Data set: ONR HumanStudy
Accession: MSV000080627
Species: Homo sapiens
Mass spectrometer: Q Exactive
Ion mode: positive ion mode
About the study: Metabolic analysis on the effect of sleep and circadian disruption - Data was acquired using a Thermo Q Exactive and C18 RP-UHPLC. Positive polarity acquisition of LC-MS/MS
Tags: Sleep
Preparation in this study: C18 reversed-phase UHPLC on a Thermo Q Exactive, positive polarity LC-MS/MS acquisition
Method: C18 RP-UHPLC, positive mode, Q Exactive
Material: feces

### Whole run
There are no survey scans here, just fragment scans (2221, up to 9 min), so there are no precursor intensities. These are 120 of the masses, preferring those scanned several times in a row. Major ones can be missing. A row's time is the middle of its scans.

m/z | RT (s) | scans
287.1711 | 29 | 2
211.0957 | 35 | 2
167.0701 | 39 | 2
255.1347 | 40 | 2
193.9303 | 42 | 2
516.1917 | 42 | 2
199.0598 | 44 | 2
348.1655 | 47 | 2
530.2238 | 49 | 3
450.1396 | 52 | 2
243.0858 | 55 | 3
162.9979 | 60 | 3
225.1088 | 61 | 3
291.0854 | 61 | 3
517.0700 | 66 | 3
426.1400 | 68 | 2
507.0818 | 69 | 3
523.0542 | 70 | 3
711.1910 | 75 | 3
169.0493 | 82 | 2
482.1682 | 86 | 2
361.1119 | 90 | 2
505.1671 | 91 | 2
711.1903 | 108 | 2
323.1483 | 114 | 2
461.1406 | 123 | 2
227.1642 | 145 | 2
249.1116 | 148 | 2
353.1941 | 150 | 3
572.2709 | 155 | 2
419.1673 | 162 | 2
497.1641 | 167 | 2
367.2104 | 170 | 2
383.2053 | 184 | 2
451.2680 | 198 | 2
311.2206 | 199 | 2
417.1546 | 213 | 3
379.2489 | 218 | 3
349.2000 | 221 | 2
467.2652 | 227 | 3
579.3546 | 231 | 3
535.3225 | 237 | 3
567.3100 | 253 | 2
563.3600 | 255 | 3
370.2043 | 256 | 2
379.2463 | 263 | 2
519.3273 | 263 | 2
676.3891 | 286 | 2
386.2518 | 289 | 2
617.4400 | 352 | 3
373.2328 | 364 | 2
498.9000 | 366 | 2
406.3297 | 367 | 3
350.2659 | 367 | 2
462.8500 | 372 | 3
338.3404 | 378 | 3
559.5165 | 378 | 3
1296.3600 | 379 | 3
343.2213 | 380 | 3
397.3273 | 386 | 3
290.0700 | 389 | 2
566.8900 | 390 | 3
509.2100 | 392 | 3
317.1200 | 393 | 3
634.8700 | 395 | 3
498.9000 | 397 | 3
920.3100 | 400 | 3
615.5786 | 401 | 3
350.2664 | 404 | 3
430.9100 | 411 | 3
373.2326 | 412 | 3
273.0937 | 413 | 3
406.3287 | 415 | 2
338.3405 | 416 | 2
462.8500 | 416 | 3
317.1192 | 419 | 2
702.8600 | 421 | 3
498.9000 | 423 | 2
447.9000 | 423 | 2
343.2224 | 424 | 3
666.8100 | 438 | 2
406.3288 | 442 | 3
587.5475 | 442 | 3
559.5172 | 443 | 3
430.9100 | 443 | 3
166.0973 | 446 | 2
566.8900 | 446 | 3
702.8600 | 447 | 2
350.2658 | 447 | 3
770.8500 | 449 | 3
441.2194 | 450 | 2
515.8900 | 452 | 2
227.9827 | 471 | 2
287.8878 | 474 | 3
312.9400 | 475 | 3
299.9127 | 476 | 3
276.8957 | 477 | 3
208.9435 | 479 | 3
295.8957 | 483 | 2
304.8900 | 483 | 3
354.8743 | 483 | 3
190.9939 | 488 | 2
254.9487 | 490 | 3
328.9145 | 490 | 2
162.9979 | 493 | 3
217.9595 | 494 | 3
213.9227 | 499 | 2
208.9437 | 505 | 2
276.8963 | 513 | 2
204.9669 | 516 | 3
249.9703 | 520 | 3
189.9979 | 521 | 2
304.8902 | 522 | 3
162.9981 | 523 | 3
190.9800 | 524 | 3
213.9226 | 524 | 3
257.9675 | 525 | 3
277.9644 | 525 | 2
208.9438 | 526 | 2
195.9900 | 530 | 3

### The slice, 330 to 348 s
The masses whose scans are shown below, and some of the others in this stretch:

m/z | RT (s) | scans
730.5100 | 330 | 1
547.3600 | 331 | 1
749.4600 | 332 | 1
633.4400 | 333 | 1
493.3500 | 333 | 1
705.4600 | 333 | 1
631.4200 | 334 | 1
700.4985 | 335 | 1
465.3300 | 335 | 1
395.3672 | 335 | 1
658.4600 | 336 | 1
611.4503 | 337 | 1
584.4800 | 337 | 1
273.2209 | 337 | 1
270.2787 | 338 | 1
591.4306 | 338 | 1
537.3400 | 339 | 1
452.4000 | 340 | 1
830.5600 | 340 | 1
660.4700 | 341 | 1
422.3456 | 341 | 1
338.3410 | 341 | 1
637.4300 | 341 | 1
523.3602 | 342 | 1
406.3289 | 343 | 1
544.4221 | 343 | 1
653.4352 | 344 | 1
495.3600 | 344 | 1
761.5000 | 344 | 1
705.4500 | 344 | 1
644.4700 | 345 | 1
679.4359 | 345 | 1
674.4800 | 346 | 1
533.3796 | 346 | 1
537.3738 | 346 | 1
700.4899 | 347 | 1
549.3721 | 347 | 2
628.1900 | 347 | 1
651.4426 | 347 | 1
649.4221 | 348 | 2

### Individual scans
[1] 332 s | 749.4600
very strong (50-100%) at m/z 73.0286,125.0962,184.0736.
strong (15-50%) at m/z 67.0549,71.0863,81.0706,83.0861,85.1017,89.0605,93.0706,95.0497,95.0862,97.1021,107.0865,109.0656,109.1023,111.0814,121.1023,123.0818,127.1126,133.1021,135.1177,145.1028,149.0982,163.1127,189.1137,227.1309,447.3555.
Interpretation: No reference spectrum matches. No formula scored well. Low-mass fragments fit 163.1127 C11H15O+, 135.1177 C10H15+, 133.1021 C10H13+, 123.0818 C8H11O+, 121.1023 C9H13+, 111.0814 C7H11O+, 109.1023 C8H13+, 107.0865 C8H11+, 97.1021 C7H13+, 95.0862 C7H11+, 93.0706 C7H9+, 89.0605 C4H9O2+, 85.1017 C6H13+, 83.0861 C6H11+, 81.0706 C6H9+, 73.0286 C3H5O2+, 71.0863 C5H11+, 67.0549 C5H7+.

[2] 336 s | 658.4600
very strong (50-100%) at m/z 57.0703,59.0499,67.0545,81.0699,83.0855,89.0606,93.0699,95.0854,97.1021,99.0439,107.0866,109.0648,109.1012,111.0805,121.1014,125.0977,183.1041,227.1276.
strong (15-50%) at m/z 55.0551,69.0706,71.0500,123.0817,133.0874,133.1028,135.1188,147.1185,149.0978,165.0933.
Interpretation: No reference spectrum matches. No formula scored well. Low-mass fragments fit 123.0817 C8H11O+, 121.1014 C9H13+, 109.1012 C8H13+, 107.0866 C8H11+, 97.1021 C7H13+, 95.0854 C7H11+, 93.0699 C7H9+, 89.0606 C4H9O2+, 83.0855 C6H11+, 81.0699 C6H9+, 69.0706 C5H9+, 67.0545 C5H7+, 59.0499 C3H7O+, 57.0703 C4H9+, 55.0551 C4H7+.

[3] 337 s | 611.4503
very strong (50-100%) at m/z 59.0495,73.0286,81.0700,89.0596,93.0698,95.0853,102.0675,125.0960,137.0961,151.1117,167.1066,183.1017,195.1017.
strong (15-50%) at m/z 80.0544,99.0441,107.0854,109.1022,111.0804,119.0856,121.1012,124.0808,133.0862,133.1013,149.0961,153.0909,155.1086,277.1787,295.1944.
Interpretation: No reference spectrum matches. Tentative formulas, best first: C35H63O8+ 0.41. Low-mass fragments fit 133.1013 C10H13+, 121.1012 C9H13+, 119.0856 C9H11+, 109.1022 C8H13+, 93.0698 C7H9+, 89.0596 C4H9O2+, 81.0700 C6H9+, 73.0286 C3H5O2+, 59.0495 C3H7O+.

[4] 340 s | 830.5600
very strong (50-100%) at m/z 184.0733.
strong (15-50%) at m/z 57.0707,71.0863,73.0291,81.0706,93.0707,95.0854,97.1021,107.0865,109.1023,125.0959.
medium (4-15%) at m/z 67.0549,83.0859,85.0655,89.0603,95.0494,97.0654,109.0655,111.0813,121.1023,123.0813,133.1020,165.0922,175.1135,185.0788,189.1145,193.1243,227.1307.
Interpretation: Best ion formula, uncertain: C46H82NNaO8P+. Likely class: Glycerophospholipids. A better scan would help confirm this.
Assigned peaks: 57.0707: C4H9+; 67.0549: C5H7+; 71.0863: C5H11+; 73.0291: C3H5O2+; 81.0706: C6H9+; 83.0859: C6H11+; 85.0655: C5H9O+; 93.0707: C7H9+; 95.0494: C6H7O+; 95.0854: C7H11+; 97.0654: C6H9O+; 97.1021: C7H13+; 107.0865: C8H11+; 109.0655: C7H9O+; 109.1023: C8H13+; 111.0813: C7H11O+; 121.1023: C9H13+; 123.0813: C8H11O+; 125.0959: C8H13O+; 133.1020: C10H13+; 165.0922: C10H13O2+

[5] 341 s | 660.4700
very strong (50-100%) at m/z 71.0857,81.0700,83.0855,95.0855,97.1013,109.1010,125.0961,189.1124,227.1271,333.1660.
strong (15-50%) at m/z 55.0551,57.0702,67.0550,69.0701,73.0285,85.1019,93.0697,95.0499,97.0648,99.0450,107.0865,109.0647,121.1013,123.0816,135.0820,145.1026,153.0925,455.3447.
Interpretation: Composition C35H66NO10+; not identified further. A better scan would help confirm this.
Assigned peaks: 55.0551: C4H7+; 57.0702: C4H9+; 67.0550: C5H7+; 69.0701: C5H9+; 71.0857: C5H11+; 73.0285: C3H5O2+; 81.0700: C6H9+; 83.0855: C6H11+; 85.1019: C6H13+; 93.0697: C7H9+; 95.0499: C6H7O+; 95.0855: C7H11+; 97.0648: C6H9O+; 97.1013: C7H13+; 99.0450: C5H7O2+; 107.0865: C8H11+; 109.0647: C7H9O+; 109.1010: C8H13+; 121.1013: C9H13+; 123.0816: C8H11O+; 125.0961: C8H13O+; 145.1026: C11H13+; 189.1124: C9H17O4+; 227.1271: C12H19O4+

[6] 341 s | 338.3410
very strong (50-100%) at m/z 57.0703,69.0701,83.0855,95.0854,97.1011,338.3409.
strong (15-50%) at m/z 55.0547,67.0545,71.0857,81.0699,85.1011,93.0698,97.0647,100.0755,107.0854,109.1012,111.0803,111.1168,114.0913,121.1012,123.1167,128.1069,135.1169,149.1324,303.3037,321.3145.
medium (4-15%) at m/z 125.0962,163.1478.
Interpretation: Composition C22H44NO+; not identified further. Likely class: Fatty Acyls.
Assigned peaks: 55.0547: C4H7+; 57.0703: C4H9+; 67.0545: C5H7+; 69.0701: C5H9+; 71.0857: C5H11+; 81.0699: C6H9+; 83.0855: C6H11+; 85.1011: C6H13+; 93.0698: C7H9+; 95.0854: C7H11+; 97.0647: C6H9O+; 97.1011: C7H13+; 100.0755: C5H10NO+; 107.0854: C8H11+; 109.1012: C8H13+; 111.0803: C7H11O+; 111.1168: C8H15+; 114.0913: C6H12NO+; 121.1012: C9H13+; 123.1167: C9H15+; 125.0962: C8H13O+; 128.1069: C7H14NO+; 135.1169: C10H15+; 149.1324: C11H17+; 163.1478: C12H19+; 303.3037: C22H39+ (loss of H2O + NH3); 321.3145: C22H41O+ (loss of NH3); 338.3409: precursor

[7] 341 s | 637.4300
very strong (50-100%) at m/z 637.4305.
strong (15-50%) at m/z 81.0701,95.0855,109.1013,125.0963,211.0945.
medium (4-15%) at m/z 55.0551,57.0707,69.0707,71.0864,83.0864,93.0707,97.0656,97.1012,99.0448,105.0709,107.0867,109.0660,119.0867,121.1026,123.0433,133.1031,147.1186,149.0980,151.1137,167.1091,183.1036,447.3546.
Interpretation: Best ion formula, uncertain: C36H61O9+.
Assigned peaks: 55.0551: C4H7+; 57.0707: C4H9+; 69.0707: C5H9+; 71.0864: C5H11+; 81.0701: C6H9+; 83.0864: C6H11+; 93.0707: C7H9+; 95.0855: C7H11+; 97.0656: C6H9O+; 97.1012: C7H13+; 99.0448: C5H7O2+; 105.0709: C8H9+; 107.0867: C8H11+; 109.0660: C7H9O+; 109.1013: C8H13+; 119.0867: C9H11+; 121.1026: C9H13+; 123.0433: C7H7O2+; 125.0963: C8H13O+; 211.0945: C11H15O4+; 637.4305: precursor

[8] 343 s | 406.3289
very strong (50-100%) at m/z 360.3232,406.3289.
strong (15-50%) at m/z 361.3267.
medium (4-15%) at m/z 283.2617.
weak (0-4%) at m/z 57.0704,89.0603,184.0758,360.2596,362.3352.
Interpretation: Best ion formula, uncertain: C25H44NO3+. A better scan would help confirm this.
Ranked candidates for C25H43NO3 [M+H]+: 14% 2-amino-3-(4-hexadecoxyphenyl)propanoic acid, CCCCCCCCCCCCCCCCOc1ccc(CC(N)C(=O)O)cc1; 7% 2-(hexadecylamino)-3-(4-hydroxyphenyl)propanoic acid, CCCCCCCCCCCCCCCCNC(Cc1ccc(O)cc1)C(=O)O; 79% something else
Assigned peaks: 283.2617: C18H35O2+; 360.3232: C24H42NO+ (loss of CH2O2); 406.3289: precursor

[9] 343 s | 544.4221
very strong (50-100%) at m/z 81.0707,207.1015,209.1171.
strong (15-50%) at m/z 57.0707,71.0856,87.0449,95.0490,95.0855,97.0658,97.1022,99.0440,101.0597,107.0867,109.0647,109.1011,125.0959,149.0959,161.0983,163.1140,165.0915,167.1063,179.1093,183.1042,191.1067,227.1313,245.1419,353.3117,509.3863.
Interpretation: Composition C30H58NO7+; not identified further.
Assigned peaks: 57.0707: C4H9+; 71.0856: C5H11+; 81.0707: C6H9+; 87.0449: C4H7O2+; 95.0490: C6H7O+; 95.0855: C7H11+; 97.0658: C6H9O+; 97.1022: C7H13+; 99.0440: C5H7O2+; 101.0597: C5H9O2+; 107.0867: C8H11+; 109.0647: C7H9O+; 109.1011: C8H13+; 125.0959: C8H13O+; 149.0959: C10H13O+; 165.0915: C10H13O2+; 167.1063: C10H15O2+; 191.1067: C12H15O2+; 207.1015: C12H15O3+; 209.1171: C12H17O3+; 509.3863: C30H53O6+ (loss of H2O + NH3)

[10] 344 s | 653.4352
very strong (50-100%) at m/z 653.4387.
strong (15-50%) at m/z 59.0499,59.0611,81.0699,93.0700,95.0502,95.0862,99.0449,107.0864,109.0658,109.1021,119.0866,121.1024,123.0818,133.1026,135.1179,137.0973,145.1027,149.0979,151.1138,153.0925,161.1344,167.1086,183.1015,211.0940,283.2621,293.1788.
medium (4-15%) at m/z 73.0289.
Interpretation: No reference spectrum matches. No formula scored well. Low-mass fragments fit 153.0925 C9H13O2+, 137.0973 C9H13O+, 135.1179 C10H15+, 123.0818 C8H11O+, 121.1024 C9H13+, 119.0866 C9H11+, 109.1021 C8H13+, 109.0658 C7H9O+, 107.0864 C8H11+, 95.0862 C7H11+, 95.0502 C6H7O+, 93.0700 C7H9+, 81.0699 C6H9+, 73.0289 C3H5O2+, 59.0611 C2H7N2+, 59.0499 C3H7O+.

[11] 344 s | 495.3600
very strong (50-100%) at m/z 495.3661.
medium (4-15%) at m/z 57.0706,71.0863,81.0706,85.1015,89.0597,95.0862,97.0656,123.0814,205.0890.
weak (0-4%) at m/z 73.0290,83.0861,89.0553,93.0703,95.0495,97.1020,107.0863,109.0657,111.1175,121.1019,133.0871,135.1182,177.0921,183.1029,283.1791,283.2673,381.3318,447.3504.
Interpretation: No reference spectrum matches. No formula scored well. Low-mass fragments fit 135.1182 C10H15+, 123.0814 C8H11O+, 121.1019 C9H13+, 111.1175 C8H15+, 109.0657 C7H9O+, 107.0863 C8H11+, 97.1020 C7H13+, 95.0862 C7H11+, 93.0703 C7H9+, 89.0597 C4H9O2+, 85.1015 C6H13+, 83.0861 C6H11+, 81.0706 C6H9+, 73.0290 C3H5O2+, 71.0863 C5H11+, 57.0706 C4H9+.

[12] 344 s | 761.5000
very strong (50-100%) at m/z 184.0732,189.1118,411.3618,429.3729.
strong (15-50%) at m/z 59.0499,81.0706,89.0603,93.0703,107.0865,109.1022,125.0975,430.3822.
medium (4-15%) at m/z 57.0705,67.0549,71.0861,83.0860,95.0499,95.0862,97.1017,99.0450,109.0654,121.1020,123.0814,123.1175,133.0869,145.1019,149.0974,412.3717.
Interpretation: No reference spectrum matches. No formula scored well. Low-mass fragments fit 145.1019 C11H13+, 125.0975 C8H13O+, 123.1175 C9H15+, 123.0814 C8H11O+, 121.1020 C9H13+, 109.1022 C8H13+, 107.0865 C8H11+, 99.0450 C5H7O2+, 97.1017 C7H13+, 95.0862 C7H11+, 93.0703 C7H9+, 89.0603 C4H9O2+, 83.0860 C6H11+, 81.0706 C6H9+, 71.0861 C5H11+, 67.0549 C5H7+, 59.0499 C3H7O+, 57.0705 C4H9+.

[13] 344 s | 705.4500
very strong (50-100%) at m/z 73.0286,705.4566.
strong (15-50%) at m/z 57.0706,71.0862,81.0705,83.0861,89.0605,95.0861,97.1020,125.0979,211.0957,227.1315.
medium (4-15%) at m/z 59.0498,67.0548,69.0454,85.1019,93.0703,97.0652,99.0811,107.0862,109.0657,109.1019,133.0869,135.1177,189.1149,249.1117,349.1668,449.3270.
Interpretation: Best ion formula, uncertain: C38H66NaO10+.
Assigned peaks: 57.0706: C4H9+; 59.0498: C3H7O+; 67.0548: C5H7+; 71.0862: C5H11+; 73.0286: C3H5O2+; 81.0705: C6H9+; 83.0861: C6H11+; 85.1019: C6H13+; 93.0703: C7H9+; 95.0861: C7H11+; 97.0652: C6H9O+; 97.1020: C7H13+; 99.0811: C6H11O+; 107.0862: C8H11+; 109.0657: C7H9O+; 109.1019: C8H13+; 135.1177: C10H15+; 349.1668: C19H25O6+; 705.4566: precursor

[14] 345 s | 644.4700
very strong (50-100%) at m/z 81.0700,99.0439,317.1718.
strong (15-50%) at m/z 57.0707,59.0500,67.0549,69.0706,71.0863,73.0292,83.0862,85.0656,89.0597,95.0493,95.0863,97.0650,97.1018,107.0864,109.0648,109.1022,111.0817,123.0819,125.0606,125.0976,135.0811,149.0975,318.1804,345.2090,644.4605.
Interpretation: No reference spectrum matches. Tentative formulas, best first: C35H66NO9+ 0.12. Low-mass fragments fit 125.0606 C7H9O2+, 123.0819 C8H11O+, 111.0817 C7H11O+, 109.1022 C8H13+, 107.0864 C8H11+, 97.1018 C7H13+, 95.0863 C7H11+, 89.0597 C4H9O2+, 83.0862 C6H11+, 81.0700 C6H9+, 73.0292 C3H5O2+, 71.0863 C5H11+, 69.0706 C5H9+, 67.0549 C5H7+, 59.0500 C3H7O+, 57.0707 C4H9+.

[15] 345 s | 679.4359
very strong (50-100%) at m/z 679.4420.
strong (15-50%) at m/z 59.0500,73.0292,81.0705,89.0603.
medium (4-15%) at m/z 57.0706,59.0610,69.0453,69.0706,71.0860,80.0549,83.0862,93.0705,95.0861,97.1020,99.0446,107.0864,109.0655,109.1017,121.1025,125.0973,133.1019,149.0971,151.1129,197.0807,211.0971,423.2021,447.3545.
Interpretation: Best ion formula, uncertain: C36H64NaO10+.
Assigned peaks: 57.0706: C4H9+; 59.0500: C3H7O+; 69.0706: C5H9+; 71.0860: C5H11+; 73.0292: C3H5O2+; 81.0705: C6H9+; 83.0862: C6H11+; 93.0705: C7H9+; 95.0861: C7H11+; 97.1020: C7H13+; 99.0446: C5H7O2+; 107.0864: C8H11+; 109.0655: C7H9O+; 109.1017: C8H13+; 121.1025: C9H13+; 125.0973: C8H13O+; 133.1019: C10H13+; 149.0971: C10H13O+; 151.1129: C10H15O+; 197.0807: C10H13O4+; 211.0971: C11H15O4+; 423.2021: C20H32NaO8+; 679.4420: precursor

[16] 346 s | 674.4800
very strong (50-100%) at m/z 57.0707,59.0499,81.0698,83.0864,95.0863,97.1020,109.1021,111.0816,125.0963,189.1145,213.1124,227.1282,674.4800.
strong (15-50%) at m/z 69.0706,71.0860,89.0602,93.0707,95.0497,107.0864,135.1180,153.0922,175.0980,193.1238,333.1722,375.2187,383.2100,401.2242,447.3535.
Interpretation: Composition C36H68NO10+; not identified further.
Assigned peaks: 57.0707: C4H9+; 59.0499: C3H7O+; 69.0706: C5H9+; 71.0860: C5H11+; 81.0698: C6H9+; 83.0864: C6H11+; 93.0707: C7H9+; 95.0497: C6H7O+; 95.0863: C7H11+; 97.1020: C7H13+; 107.0864: C8H11+; 109.1021: C8H13+; 111.0816: C7H11O+; 125.0963: C8H13O+; 135.1180: C10H15+; 153.0922: C9H13O2+; 175.0980: C8H15O4+; 193.1238: C12H17O2+; 213.1124: C11H17O4+; 227.1282: C12H19O4+; 674.4800: precursor

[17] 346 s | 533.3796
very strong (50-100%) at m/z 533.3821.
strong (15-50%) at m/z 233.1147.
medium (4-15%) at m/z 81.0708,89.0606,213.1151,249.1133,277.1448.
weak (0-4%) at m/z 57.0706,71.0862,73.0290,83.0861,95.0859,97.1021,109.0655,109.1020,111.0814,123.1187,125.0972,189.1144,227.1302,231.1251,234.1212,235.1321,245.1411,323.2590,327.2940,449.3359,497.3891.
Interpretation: Ion C30H54NaO6+, likely [M+Na]+ of C30H54O6; structure open. Another ion of the same compound would help confirm this.
Assigned peaks: 57.0706: C4H9+; 71.0862: C5H11+; 73.0290: C3H5O2+; 81.0708: C6H9+; 83.0861: C6H11+; 95.0859: C7H11+; 97.1021: C7H13+; 109.0655: C7H9O+; 109.1020: C8H13+; 111.0814: C7H11O+; 125.0972: C8H13O+; 233.1147: C12H18NaO3+; 249.1133: C14H17O4+; 277.1448: C16H21O4+; 323.2590: C20H35O3+; 533.3821: precursor

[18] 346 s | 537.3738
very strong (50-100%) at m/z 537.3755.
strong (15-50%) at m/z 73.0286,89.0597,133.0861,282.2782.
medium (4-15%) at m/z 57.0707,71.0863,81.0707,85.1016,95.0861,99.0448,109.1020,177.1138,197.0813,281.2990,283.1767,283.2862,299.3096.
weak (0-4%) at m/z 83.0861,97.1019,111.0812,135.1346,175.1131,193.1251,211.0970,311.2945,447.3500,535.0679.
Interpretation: Best ion formula, uncertain: C29H54NaO7+.
Assigned peaks: 57.0707: C4H9+; 71.0863: C5H11+; 73.0286: C3H5O2+; 81.0707: C6H9+; 83.0861: C6H11+; 85.1016: C6H13+; 95.0861: C7H11+; 97.1019: C7H13+; 99.0448: C5H7O2+; 109.1020: C8H13+; 111.0812: C7H11O+; 175.1131: C12H15O+; 197.0813: C10H13O4+; 211.0970: C11H15O4+; 283.1767: C12H27O7+; 311.2945: C20H39O2+; 447.3500: C28H47O4+; 537.3755: precursor

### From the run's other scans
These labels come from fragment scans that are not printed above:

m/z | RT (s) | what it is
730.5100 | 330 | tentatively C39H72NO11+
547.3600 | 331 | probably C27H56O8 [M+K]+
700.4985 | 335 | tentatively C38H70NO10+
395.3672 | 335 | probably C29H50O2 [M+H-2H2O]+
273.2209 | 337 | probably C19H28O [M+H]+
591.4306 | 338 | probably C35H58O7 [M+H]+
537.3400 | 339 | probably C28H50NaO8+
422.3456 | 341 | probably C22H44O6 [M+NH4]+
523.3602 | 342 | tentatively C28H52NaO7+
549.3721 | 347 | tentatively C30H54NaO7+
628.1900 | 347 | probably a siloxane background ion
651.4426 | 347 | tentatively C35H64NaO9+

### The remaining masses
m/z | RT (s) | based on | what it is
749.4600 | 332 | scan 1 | no label
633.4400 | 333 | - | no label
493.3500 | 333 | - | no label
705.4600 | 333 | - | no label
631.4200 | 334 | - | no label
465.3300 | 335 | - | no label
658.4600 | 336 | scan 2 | no label
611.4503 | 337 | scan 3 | no label
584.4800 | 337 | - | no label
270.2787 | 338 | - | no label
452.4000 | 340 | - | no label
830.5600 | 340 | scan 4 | tentatively C46H82NNaO8P+
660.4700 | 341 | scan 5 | probably C35H66NO10+
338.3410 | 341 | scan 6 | C22H44NO+
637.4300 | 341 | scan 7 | tentatively C36H61O9+
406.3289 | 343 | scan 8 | tentatively C25H44NO3+
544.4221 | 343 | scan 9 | C30H58NO7+
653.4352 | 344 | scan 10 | no label
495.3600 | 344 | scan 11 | no label
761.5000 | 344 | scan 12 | no label
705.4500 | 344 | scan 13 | tentatively C38H66NaO10+
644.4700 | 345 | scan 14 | no label
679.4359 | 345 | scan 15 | tentatively C36H64NaO10+
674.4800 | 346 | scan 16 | C36H68NO10+
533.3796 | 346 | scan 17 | probably C30H54O6 [M+Na]+
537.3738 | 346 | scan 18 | tentatively C29H54NaO7+
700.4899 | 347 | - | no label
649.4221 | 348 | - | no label